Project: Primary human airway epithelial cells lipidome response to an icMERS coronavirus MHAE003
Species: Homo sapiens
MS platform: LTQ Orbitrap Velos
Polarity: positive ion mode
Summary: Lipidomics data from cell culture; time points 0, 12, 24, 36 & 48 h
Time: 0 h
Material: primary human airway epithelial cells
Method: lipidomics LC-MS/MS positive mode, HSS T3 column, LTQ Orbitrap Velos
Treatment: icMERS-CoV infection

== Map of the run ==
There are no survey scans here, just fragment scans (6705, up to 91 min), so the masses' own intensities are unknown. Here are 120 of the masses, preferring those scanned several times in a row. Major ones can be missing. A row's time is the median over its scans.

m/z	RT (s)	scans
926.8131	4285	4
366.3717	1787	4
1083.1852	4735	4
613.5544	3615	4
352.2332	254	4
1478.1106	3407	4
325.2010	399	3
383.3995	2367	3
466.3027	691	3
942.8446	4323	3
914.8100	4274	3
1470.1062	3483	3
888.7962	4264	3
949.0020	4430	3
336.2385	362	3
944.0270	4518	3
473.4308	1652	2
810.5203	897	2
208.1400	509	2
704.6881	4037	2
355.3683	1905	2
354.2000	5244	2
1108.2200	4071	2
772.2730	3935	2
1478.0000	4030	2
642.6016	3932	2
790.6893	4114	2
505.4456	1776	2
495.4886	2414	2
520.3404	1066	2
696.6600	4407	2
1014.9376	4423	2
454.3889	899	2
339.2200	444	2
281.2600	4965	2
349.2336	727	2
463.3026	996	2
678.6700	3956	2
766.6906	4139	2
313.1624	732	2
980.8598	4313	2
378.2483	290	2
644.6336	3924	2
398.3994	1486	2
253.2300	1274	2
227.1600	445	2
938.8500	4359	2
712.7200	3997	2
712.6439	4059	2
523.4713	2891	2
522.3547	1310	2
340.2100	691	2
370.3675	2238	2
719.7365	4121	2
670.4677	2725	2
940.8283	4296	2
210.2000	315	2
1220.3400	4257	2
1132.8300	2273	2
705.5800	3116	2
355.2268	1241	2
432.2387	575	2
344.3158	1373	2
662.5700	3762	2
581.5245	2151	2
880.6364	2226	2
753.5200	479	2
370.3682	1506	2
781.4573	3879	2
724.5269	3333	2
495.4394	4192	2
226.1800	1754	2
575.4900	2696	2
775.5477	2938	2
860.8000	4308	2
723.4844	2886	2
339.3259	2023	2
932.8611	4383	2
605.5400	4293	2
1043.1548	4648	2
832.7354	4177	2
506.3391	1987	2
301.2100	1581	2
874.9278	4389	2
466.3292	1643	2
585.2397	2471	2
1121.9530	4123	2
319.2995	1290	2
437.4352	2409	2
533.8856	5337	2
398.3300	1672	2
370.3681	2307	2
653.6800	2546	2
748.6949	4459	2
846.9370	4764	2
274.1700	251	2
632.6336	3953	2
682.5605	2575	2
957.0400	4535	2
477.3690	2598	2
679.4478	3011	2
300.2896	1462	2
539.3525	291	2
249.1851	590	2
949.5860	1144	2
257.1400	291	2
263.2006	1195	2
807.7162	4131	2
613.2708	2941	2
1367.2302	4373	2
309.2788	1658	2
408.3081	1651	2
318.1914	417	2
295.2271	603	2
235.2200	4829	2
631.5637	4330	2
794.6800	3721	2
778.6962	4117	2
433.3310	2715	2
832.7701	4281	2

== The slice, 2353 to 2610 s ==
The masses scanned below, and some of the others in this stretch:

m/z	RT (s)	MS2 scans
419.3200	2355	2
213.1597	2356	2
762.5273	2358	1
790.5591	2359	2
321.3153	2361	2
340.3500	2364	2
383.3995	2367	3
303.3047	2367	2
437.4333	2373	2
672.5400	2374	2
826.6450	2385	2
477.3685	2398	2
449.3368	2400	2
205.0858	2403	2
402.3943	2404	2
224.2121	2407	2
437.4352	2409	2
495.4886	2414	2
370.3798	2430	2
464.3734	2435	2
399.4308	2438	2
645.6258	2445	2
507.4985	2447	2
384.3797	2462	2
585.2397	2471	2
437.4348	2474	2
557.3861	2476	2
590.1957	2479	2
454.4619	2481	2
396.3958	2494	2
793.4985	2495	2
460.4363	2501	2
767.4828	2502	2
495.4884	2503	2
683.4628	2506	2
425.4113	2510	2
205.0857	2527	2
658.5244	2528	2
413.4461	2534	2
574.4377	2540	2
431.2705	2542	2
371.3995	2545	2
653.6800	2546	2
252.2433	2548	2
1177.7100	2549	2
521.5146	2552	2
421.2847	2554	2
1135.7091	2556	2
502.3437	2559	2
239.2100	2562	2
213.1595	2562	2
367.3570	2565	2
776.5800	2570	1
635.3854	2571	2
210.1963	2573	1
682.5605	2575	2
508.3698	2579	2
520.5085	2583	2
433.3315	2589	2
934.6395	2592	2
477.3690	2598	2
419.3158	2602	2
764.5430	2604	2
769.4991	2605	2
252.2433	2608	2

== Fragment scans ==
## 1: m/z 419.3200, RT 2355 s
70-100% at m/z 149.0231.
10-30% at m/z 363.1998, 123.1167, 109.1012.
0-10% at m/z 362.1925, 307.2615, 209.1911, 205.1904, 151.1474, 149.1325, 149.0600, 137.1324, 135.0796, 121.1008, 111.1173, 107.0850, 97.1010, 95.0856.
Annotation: Low-mass fragments fit 149.1325 C11H17+, 137.1324 C10H17+, 123.1167 C9H15+, 111.1173 C8H15+, 109.1012 C8H13+, 97.1010 C7H13+, 95.0856 C7H11+.

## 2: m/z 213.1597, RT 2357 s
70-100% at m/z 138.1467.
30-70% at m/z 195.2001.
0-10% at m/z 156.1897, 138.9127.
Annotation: Composition C11H21N2O2+; not identified further. A better scan would help confirm this. Some main peaks are unassigned, so the spectrum may be mixed.

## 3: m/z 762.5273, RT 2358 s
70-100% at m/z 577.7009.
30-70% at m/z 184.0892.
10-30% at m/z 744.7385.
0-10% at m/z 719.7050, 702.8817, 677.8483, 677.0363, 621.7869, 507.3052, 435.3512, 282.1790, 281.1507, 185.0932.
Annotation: Best ion formula, uncertain: C40H77NO10P+. A better scan would help confirm this. Some main peaks are unassigned, so the spectrum may be mixed.

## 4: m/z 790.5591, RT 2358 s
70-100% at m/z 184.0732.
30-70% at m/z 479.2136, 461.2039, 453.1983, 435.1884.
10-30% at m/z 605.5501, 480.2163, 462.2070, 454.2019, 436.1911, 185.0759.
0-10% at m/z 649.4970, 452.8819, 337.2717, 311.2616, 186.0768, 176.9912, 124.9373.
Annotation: C42H81NO10P+; most likely C42H80NO10P as [M+H]+. No structure assigned.

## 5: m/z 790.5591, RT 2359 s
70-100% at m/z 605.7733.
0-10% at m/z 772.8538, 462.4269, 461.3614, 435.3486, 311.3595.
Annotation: Composition C42H81NO10P+; not identified further. A better scan would help confirm this. Some main peaks are unassigned, so the spectrum may be mixed.

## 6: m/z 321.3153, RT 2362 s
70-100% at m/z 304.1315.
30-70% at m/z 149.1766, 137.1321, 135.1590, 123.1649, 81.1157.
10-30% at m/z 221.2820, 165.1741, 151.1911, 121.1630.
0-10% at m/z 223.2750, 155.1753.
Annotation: Composition C22H41O+; not identified further. A better scan would help confirm this. Some main peaks are unassigned, so the spectrum may be mixed.

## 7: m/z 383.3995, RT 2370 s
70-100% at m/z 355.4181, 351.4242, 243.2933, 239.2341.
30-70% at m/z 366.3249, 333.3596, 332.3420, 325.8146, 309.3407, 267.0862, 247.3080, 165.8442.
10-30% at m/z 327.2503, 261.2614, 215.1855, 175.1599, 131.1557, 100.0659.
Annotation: Composition C24H51N2O+; not identified further. A better scan would help confirm this. Some main peaks are unassigned, so the spectrum may be mixed.

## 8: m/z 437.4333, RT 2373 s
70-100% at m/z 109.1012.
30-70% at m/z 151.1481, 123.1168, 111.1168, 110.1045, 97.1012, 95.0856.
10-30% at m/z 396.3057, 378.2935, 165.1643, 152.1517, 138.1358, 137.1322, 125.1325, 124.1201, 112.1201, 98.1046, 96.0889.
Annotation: Best ion formula, uncertain: C29H57O2+. Estimated probability 0.77.
Peaks:
  95.0856 C7H11+
  97.1012 C7H13+
  109.1012 C8H13+
  111.1168 C8H15+
  123.1168 C9H15+
  125.1325 C9H17+
  137.1322 C10H17+
  151.1481 C11H19+
  165.1643 C12H21+

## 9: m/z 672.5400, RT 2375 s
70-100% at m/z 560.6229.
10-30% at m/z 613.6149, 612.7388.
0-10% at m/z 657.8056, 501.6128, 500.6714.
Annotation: Reads as inorganic or metal-containing ion. A better scan would help confirm this. Estimated probability 0.78.

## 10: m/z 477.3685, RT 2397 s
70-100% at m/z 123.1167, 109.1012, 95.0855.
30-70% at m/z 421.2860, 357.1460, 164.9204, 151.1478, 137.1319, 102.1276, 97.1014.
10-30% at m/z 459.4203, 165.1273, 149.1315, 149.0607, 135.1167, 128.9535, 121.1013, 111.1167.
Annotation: Low-mass fragments fit 151.1478 C11H19+, 135.1167 C10H15+, 123.1167 C9H15+, 121.1013 C9H13+, 111.1167 C8H15+, 109.1012 C8H13+, 102.1276 C6H16N+, 97.1014 C7H13+, 95.0855 C7H11+. Ranked ion formulas (unconfirmed): C28H49N2O4+ 0.22.

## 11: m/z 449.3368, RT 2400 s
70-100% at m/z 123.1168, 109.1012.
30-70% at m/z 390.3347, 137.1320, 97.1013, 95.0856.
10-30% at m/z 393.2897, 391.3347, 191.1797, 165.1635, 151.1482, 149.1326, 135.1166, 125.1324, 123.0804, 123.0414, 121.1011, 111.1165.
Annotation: Ranked ion formulas (unconfirmed): C26H45N2O4+ 0.64. The first would be C26H44N2O4 as [M+H]+. If C26H45N2O4+: fragment formulas: 391.3347 C24H43N2O2+, 390.3347 C25H44NO2+, 191.1797 C14H23+, 165.1635 C12H21+, 151.1482 C11H19+, 149.1326 C11H17+, 137.1320 C10H17+, 135.1166 C10H15+, 125.1324 C9H17+, 123.1168 C9H15+, 123.0804 C8H11O+, 121.1011 C9H13+, 111.1165 C8H15+, 109.1012 C8H13+, 97.1013 C7H13+, 95.0856 C7H11+.

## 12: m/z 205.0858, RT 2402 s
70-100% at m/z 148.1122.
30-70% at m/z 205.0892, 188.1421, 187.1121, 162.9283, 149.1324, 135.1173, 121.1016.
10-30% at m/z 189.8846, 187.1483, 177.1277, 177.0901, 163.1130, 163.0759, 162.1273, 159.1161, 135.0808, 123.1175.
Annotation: Best ion formula, uncertain: C12H13O3+. This spectrum alone may not be enough to confirm it.

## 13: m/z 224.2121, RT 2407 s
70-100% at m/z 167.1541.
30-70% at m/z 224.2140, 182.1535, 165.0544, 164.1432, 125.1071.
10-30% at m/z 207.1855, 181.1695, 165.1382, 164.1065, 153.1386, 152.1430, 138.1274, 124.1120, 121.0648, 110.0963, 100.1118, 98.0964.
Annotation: C13H26N3+; most likely C13H25N3 as [M+H]+. No structure assigned. A better scan would help confirm this. Estimated probability 0.79.
Peaks:
  98.0964 C6H12N+
  100.1118 C6H14N+
  110.0963 C7H12N+
  124.1120 C8H14N+
  125.1071 C7H13N2+ (C6H13N lost)
  138.1274 C9H16N+ (C4H10N2 lost)
  152.1430 C10H18N+ (C3H8N2 lost)
  153.1386 C9H17N2+ (C4H9N lost)
  164.1432 C11H18N+ (C2H8N2 lost)
  165.1382 C10H17N2+ (C3H9N lost)
  167.1541 C10H19N2+ (C3H7N lost)
  181.1695 C11H21N2+ (C2H5N lost)
  207.1855 C13H23N2+ (NH3 lost)
  224.2140 C13H26N3+ (precursor)

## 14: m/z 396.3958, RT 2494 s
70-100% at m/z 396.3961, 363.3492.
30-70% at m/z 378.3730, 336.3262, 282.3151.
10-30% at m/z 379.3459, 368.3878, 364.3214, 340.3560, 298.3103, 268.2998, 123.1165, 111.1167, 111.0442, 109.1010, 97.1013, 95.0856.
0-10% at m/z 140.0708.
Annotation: Low-mass fragments fit 123.1165 C9H15+, 111.1167 C8H15+, 109.1010 C8H13+, 97.1013 C7H13+, 95.0856 C7H11+.

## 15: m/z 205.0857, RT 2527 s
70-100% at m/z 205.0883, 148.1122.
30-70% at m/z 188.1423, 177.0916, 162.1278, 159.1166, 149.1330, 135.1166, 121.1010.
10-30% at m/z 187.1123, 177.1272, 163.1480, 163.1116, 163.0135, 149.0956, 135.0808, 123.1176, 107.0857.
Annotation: Best ion formula, uncertain: C12H13O3+. This spectrum alone may not be enough to confirm it.

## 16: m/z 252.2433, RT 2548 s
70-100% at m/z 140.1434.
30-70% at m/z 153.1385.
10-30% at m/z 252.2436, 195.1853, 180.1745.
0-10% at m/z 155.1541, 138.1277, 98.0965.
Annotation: C15H30N3+; most likely C15H29N3 as [M+H]+. No structure assigned. Estimated probability 0.98.
Peaks:
  98.0965 C6H12N+
  138.1277 C9H16N+
  140.1434 C9H18N+
  153.1385 C9H17N2+ (C6H13N lost)
  155.1541 C9H19N2+ (C6H11N lost)
  180.1745 C12H22N+ (C3H8N2 lost)
  195.1853 C12H23N2+ (C3H7N lost)
  252.2436 C15H30N3+ (precursor)

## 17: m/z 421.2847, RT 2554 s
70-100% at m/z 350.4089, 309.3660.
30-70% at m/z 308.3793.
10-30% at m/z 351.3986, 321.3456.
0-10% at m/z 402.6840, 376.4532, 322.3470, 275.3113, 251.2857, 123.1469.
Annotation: Best ion formula, uncertain: C27H37N2O2+. A better scan would help confirm this.

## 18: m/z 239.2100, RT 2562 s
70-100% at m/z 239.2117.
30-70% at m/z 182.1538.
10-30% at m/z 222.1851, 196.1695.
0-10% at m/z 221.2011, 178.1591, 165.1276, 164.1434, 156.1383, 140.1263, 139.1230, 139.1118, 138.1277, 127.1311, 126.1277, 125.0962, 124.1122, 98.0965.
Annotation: Composition C14H27N2O+; not identified further. Estimated probability 0.95.
Peaks:
  98.0965 C6H12N+
  124.1122 C8H14N+
  125.0962 C8H13O+
  126.1277 C8H16N+
  138.1277 C9H16N+
  139.1118 C9H15O+
  139.1230 C8H15N2+
  164.1434 C11H18N+ (C3H9NO lost)
  178.1591 C12H20N+ (C2H7NO lost)
  182.1538 C11H20NO+ (C3H7N lost)
  196.1695 C12H22NO+ (C2H5N lost)
  221.2011 C14H25N2+ (H2O lost)
  222.1851 C14H24NO+ (NH3 lost)
  239.2117 C14H27N2O+ (precursor)

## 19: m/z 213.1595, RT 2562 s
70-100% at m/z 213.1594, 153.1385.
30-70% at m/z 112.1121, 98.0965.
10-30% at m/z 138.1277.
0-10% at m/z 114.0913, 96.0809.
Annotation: C11H21N2O2+; most likely C11H20N2O2 as [M+H]+. No structure assigned. Estimated probability 0.90.
Peaks:
  96.0809 C6H10N+
  98.0965 C6H12N+
  112.1121 C7H14N+
  138.1277 C9H16N+ (C2H5NO2 lost)
  153.1385 C9H17N2+ (C2H4O2 lost)
  213.1594 C11H21N2O2+ (precursor)

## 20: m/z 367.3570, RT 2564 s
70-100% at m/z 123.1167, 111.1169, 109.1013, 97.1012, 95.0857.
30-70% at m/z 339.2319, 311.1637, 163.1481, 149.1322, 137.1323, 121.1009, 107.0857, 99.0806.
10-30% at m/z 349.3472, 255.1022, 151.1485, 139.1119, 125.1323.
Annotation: C24H47O2+; most likely C24H46O2 as [M+H]+. No structure assigned. Estimated probability 0.74.
Peaks:
  95.0857 C7H11+
  97.1012 C7H13+
  99.0806 C6H11O+
  107.0857 C8H11+
  109.1013 C8H13+
  111.1169 C8H15+
  121.1009 C9H13+
  123.1167 C9H15+
  125.1323 C9H17+
  137.1323 C10H17+
  139.1119 C9H15O+
  149.1322 C11H17+
  151.1485 C11H19+
  163.1481 C12H19+
  349.3472 C24H45O+ (H2O lost)

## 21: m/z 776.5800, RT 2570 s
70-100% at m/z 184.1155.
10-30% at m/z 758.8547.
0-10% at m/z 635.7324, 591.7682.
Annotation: Best ion formula, uncertain: C42H83NO9P+. A better scan would help confirm this. Some main peaks are unassigned, so the spectrum may be mixed.

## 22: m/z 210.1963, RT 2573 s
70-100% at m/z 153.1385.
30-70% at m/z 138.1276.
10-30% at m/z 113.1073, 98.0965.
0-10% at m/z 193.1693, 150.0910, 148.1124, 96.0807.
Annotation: C12H24N3+; most likely C12H23N3 as [M+H]+. No structure assigned. Estimated probability 0.85.
Peaks:
  96.0807 C6H10N+
  98.0965 C6H12N+
  113.1073 C6H13N2+ (C6H11N lost)
  138.1276 C9H16N+ (C3H8N2 lost)
  153.1385 C9H17N2+ (C3H7N lost)
  193.1693 C12H21N2+ (NH3 lost)

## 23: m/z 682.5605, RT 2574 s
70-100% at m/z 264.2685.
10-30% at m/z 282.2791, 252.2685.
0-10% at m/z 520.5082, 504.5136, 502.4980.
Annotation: C40H76NO7+; most likely C40H77NO8 as [M+H-H2O]+. No structure assigned. Estimated probability 0.99. Likely class: Sphingolipids.
Peaks:
  252.2685 C17H34N+
  264.2685 C18H34N+
  282.2791 C18H36NO+
  504.5136 C34H66NO+

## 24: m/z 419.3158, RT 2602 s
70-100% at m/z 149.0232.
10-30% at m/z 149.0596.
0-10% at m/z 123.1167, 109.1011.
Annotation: C26H43O4+; most likely C26H42O4 as [M+H]+. No structure assigned. Estimated probability 0.94. Likely class: Benzene and substituted derivatives.
Peaks:
  109.1011 C8H13+
  123.1167 C9H15+
  149.0232 C8H5O3+
  149.0596 C9H9O2+

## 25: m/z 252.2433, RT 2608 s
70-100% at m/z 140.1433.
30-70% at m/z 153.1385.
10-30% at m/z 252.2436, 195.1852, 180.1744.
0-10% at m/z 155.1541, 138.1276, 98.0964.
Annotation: C15H30N3+; most likely C15H29N3 as [M+H]+. No structure assigned. Estimated probability 0.98.
Peaks:
  98.0964 C6H12N+
  138.1276 C9H16N+
  140.1433 C9H18N+
  153.1385 C9H17N2+ (C6H13N lost)
  155.1541 C9H19N2+ (C6H11N lost)
  180.1744 C12H22N+ (C3H8N2 lost)
  195.1852 C12H23N2+ (C3H7N lost)
  252.2436 C15H30N3+ (precursor)

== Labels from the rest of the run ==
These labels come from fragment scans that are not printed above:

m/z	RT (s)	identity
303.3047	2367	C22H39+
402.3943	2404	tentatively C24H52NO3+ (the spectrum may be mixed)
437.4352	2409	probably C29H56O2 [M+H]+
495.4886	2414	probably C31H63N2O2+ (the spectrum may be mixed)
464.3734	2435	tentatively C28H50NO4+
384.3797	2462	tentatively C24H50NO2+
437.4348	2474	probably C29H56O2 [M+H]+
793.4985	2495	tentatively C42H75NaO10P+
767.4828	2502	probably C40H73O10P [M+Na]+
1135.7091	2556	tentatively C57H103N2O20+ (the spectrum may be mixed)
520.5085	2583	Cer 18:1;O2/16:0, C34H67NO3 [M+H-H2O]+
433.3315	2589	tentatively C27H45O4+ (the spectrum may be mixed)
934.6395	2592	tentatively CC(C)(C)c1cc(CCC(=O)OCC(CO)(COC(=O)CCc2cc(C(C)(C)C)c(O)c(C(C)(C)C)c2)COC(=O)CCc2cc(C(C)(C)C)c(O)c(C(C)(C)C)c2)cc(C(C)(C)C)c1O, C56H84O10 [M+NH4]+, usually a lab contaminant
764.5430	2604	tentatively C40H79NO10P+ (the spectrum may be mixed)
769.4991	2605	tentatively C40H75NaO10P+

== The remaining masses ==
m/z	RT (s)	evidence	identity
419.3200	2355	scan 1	unknown
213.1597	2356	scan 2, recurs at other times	probably C11H21N2O2+ (the spectrum may be mixed) (perhaps background, or a peak's tail)
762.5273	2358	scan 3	tentatively C40H77NO10P+ (the spectrum may be mixed)
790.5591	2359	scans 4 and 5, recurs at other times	probably C42H80NO10P [M+H]+ (perhaps background, or a peak's tail)
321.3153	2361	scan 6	probably C22H41O+ (the spectrum may be mixed)
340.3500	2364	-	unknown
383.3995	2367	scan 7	probably C24H51N2O+ (the spectrum may be mixed)
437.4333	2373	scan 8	tentatively C29H57O2+
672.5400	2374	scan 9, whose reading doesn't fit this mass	unknown
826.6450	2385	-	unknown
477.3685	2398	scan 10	unknown
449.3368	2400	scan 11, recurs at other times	unknown (perhaps background, or a peak's tail)
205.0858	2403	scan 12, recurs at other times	tentatively C12H13O3+ (perhaps background, or a peak's tail)
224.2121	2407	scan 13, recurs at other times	probably C13H25N3 [M+H]+ (perhaps background, or a peak's tail)
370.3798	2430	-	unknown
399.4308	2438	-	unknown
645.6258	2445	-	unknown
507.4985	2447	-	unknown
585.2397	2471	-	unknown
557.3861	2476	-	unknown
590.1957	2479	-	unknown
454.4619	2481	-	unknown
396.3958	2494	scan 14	unknown
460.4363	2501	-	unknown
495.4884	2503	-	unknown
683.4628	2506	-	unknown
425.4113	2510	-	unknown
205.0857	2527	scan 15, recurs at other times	tentatively C12H13O3+ (perhaps background, or a peak's tail)
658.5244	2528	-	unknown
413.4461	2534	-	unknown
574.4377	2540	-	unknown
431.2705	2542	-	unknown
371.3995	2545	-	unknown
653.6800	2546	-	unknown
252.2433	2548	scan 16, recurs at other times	probably C15H29N3 [M+H]+ (perhaps background, or a peak's tail)
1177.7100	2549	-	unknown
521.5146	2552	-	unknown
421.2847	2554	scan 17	tentatively C27H37N2O2+
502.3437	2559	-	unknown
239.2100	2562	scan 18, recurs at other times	C14H27N2O+ (perhaps background, or a peak's tail)
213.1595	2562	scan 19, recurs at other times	probably C11H20N2O2 [M+H]+ (perhaps background, or a peak's tail)
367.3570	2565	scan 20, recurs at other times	probably C24H46O2 [M+H]+ (perhaps background, or a peak's tail)
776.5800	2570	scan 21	tentatively C42H83NO9P+ (the spectrum may be mixed)
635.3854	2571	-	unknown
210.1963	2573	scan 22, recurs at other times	probably C12H23N3 [M+H]+ (perhaps background, or a peak's tail)
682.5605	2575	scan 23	probably C40H77NO8 [M+H-H2O]+
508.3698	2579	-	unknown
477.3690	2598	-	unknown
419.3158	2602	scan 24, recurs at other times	probably C26H42O4 [M+H]+ (perhaps background, or a peak's tail)
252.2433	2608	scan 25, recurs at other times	probably C15H29N3 [M+H]+ (perhaps background, or a peak's tail)